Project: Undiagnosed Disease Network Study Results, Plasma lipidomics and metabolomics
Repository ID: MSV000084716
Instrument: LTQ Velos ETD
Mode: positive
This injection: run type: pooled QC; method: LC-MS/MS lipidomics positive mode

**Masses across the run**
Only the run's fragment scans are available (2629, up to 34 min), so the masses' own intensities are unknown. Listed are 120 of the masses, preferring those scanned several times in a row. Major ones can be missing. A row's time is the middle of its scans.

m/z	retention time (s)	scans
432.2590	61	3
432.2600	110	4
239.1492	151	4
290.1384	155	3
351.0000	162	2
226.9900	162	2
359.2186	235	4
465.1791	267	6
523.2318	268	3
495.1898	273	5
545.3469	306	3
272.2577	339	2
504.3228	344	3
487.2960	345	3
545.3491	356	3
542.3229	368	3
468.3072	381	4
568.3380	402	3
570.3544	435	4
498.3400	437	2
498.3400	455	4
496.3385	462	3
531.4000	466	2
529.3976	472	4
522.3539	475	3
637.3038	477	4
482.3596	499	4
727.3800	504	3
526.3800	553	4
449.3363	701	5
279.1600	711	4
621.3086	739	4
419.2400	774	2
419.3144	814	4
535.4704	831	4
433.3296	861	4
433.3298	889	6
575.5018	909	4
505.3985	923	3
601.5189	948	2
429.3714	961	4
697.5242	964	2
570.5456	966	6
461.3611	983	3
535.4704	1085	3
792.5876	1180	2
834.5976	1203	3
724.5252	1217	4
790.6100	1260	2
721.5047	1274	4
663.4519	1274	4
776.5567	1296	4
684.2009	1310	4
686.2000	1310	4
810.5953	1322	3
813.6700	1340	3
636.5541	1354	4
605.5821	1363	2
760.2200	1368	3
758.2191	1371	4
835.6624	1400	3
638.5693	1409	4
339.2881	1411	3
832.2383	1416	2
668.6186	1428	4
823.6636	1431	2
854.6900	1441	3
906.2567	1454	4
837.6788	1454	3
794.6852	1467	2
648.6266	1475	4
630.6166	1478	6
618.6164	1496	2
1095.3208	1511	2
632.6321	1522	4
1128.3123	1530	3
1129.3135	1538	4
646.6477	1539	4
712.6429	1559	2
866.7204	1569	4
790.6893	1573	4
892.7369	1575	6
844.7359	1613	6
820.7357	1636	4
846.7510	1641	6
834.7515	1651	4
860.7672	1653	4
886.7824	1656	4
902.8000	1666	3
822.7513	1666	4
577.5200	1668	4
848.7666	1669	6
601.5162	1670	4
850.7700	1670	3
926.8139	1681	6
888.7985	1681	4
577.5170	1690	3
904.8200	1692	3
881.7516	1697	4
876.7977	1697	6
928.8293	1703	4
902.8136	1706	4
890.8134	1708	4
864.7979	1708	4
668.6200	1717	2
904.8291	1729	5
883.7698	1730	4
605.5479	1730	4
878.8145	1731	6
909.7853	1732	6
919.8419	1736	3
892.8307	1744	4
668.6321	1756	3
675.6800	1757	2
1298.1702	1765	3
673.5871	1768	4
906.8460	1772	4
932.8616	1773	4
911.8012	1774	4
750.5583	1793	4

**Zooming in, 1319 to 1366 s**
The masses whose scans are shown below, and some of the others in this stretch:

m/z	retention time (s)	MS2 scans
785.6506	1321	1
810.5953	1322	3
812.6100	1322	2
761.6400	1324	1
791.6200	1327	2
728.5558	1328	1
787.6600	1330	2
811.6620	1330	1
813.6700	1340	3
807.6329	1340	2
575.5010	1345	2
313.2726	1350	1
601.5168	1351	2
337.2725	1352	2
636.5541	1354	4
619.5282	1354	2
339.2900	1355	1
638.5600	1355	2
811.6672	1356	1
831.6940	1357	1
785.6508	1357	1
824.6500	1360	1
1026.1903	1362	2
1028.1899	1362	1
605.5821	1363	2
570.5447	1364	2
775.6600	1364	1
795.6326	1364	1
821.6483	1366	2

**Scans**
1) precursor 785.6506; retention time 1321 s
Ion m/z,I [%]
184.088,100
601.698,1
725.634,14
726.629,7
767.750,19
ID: Probably SM 40:2;O2, C45H89N2O6P, as [M+H]+.

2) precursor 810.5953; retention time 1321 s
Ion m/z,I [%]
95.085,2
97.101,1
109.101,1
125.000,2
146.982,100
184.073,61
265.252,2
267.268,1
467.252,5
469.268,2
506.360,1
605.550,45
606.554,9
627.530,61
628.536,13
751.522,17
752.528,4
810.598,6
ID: Losses from the precursor: C3H9N to 751.522. Composition C44H86NNaO8P+; not identified further. A better scan would help confirm this.

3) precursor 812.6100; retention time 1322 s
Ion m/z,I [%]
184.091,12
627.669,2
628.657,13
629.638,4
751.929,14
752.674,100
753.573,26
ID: Composition C46H87NO8P+; not identified further. A better scan would help confirm this. Much of the strong signal is not assigned to this ion.

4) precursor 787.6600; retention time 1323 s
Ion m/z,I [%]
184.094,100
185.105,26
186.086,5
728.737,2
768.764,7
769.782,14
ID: Tentative composition C45H90N2O6P+. What was isolated is the M+2 isotope of that ion.

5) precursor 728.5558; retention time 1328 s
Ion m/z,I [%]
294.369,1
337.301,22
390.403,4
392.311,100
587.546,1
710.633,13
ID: Tentative composition C41H79NO7P+.

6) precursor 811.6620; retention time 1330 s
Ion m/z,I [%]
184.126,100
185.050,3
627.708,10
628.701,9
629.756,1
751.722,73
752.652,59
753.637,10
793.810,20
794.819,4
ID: Composition C47H92N2O6P+; not identified further. A better scan would help confirm this.

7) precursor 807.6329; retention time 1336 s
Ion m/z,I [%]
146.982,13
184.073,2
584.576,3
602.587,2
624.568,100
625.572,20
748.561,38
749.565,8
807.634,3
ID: Losses from the precursor: C3H9N to 748.561. Peaks explained: 748.561 C42H80NNaO6P+, 146.982 C2H5NaO4P+. A weak lead: SM 40:2;O2, C45H89N2O6P, [M+Na]+.

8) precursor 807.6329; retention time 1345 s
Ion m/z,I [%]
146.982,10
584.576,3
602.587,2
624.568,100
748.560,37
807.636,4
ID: Losses from the precursor: C3H9N to 748.560. A weak lead: SM 40:2;O2, C45H89N2O6P, [M+Na]+.

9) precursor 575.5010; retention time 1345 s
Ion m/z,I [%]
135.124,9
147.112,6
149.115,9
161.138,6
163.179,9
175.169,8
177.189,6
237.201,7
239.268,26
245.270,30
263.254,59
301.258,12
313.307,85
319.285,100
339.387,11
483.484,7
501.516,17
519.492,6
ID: Composition C37H67O4+; not identified further. A better scan would help confirm this.

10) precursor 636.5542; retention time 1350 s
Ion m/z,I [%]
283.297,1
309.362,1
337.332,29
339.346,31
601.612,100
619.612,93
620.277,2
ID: Tentative composition C39H74NO5+. A better scan would help confirm this. Much of the strong signal is not assigned to this ion.

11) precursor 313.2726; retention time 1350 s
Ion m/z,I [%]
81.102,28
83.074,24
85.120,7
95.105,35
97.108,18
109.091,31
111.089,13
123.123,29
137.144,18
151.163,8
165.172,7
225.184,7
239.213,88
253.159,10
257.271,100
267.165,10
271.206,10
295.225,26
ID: Composition C19H37O3+; not identified further. A better scan would help confirm this. Much of the strong signal is not assigned to this ion.

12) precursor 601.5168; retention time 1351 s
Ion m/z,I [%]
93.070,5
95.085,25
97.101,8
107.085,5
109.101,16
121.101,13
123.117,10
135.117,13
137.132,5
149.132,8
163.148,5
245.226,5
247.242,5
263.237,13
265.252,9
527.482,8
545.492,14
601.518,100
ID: Tentative composition C39H69O4+.

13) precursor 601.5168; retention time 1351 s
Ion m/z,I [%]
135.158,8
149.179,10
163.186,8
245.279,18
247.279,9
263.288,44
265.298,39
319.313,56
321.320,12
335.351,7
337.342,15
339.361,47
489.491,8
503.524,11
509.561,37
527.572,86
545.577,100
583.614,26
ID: Tentative composition C39H69O4+.

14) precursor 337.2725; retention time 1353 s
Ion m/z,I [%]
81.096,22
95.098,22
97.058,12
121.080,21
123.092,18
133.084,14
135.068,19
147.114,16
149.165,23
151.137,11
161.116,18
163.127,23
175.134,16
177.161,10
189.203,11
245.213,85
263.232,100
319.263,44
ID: Losses from the precursor: H2O to 319.263. Tentative composition C21H37O3+.

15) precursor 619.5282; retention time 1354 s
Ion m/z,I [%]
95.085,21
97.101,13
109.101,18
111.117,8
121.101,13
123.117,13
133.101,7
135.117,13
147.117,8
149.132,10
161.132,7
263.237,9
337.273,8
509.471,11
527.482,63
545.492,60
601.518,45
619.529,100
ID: Losses from the precursor: H2O to 601.518. Fragments: 545.492 C36H65O3+, 527.482 C36H63O2+. Ion C39H71O5+, likely [M+H]+ of C39H70O5; structure open.

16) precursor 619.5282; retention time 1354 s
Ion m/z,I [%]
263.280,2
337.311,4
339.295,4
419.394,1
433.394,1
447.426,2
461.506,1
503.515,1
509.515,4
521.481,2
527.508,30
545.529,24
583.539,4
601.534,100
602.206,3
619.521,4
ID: Likely inorganic or metal-containing ion.

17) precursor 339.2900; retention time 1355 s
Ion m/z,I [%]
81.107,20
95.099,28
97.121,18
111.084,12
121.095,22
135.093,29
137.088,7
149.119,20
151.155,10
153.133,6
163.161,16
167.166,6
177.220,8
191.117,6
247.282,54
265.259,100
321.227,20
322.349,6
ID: Tentative composition C21H39O3+. A better scan would help confirm this. Much of the strong signal is not assigned to this ion.

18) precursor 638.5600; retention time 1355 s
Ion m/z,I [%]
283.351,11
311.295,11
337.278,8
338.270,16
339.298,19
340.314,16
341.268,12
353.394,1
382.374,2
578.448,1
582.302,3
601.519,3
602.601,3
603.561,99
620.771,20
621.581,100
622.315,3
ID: Likely inorganic or metal-containing ion.

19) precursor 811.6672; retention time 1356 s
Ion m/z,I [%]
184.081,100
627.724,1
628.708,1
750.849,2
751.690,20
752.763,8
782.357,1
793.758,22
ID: Tentative composition C47H92N2O6P+. A better scan would help confirm this.

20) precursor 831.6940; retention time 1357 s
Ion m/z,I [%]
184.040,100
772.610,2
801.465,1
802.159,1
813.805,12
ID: Tentative composition C47H96N2O7P+. This ion alone may not settle the call.

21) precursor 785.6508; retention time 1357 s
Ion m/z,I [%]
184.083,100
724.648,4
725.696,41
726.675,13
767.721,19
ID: Probably SM 40:2;O2, C45H89N2O6P, as [M+H]+.

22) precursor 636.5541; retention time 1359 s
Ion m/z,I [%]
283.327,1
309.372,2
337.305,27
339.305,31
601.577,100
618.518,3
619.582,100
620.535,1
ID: Elutes with scan 15, and the two masses fit one molecule, C39H70O5, as [M+H]+ there and [M+NH4]+ here. Going by this scan only: Likely inorganic or metal-containing ion.

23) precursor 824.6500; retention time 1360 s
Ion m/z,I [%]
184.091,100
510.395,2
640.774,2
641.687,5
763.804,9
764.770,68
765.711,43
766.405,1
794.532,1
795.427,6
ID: Tentative composition C48H91NO7P+. Much of the strong signal is not assigned to this ion.

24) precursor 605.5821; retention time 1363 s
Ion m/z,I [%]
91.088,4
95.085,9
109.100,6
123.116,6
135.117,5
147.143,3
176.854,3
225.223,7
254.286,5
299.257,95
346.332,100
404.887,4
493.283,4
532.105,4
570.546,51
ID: Losses from the precursor: H2O + NH3 to 570.546. By mass alone: 135.117 C10H15+, 123.116 C9H15+, 109.100 C8H13+, 95.085 C7H11+. No confident formula. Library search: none.

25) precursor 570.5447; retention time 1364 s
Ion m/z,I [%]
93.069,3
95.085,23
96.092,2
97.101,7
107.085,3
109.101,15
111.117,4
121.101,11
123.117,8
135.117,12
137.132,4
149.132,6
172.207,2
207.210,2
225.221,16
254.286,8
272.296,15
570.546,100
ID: Tentative composition C35H72NO4+. A better scan would help confirm this.

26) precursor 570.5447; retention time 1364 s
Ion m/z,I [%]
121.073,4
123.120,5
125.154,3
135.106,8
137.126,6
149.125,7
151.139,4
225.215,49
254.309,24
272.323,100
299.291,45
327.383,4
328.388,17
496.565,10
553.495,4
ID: Tentative composition C35H72NO4+. A better scan would help confirm this.

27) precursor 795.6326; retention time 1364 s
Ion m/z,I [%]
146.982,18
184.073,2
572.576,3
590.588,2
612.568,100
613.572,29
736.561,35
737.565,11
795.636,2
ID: Losses from the precursor: C3H9N to 736.561. Peaks explained: 736.561 C41H80NNaO6P+, 146.982 C2H5NaO4P+. Ion C44H89N2NaO6P+, likely [M+Na]+ of C44H89N2O6P; structure open. Likely class: Sphingolipids.

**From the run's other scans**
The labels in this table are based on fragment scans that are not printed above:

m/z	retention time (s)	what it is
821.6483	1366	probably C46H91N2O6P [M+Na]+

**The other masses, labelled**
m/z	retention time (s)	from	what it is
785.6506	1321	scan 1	likely SM 40:2;O2, C45H89N2O6P [M+H]+
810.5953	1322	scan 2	probably C44H86NNaO8P+
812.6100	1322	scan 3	probably C46H87NO8P+ (the spectrum may be mixed)
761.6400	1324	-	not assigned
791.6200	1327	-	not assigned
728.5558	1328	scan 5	tentatively C41H79NO7P+
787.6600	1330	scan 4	perhaps an isotope peak of C45H90N2O6P+
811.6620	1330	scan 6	probably C47H92N2O6P+
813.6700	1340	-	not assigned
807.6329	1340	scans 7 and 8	tentatively SM 40:2;O2, C45H89N2O6P [M+Na]+
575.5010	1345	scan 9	probably C37H67O4+
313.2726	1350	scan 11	probably C19H37O3+ (the spectrum may be mixed)
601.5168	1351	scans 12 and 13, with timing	probably [M+H-H2O]+ of the molecule that gives 619.5282 (C39H70O5)
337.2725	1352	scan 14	tentatively C21H37O3+
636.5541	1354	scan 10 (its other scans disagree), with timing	probably [M+NH4]+ of the molecule that gives 619.5282 (C39H70O5)
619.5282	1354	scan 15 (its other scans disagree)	probably C39H70O5 [M+H]+
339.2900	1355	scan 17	tentatively C21H39O3+ (the spectrum may be mixed)
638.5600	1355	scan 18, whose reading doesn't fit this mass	not assigned
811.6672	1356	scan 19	tentatively C47H92N2O6P+
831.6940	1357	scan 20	tentatively C47H96N2O7P+
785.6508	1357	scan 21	likely SM 40:2;O2, C45H89N2O6P [M+H]+
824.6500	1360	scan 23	tentatively C48H91NO7P+ (the spectrum may be mixed)
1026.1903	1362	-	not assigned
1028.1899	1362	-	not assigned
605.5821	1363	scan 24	not assigned
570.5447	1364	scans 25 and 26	tentatively C35H72NO4+
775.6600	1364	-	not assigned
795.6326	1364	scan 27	probably C44H89N2O6P [M+Na]+

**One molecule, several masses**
- At 1354 s, 3 masses probably come from one molecule, C39H70O5: 619.5282 [M+H]+, 636.5541 [M+NH4]+ and 601.5168 [M+H-H2O]+.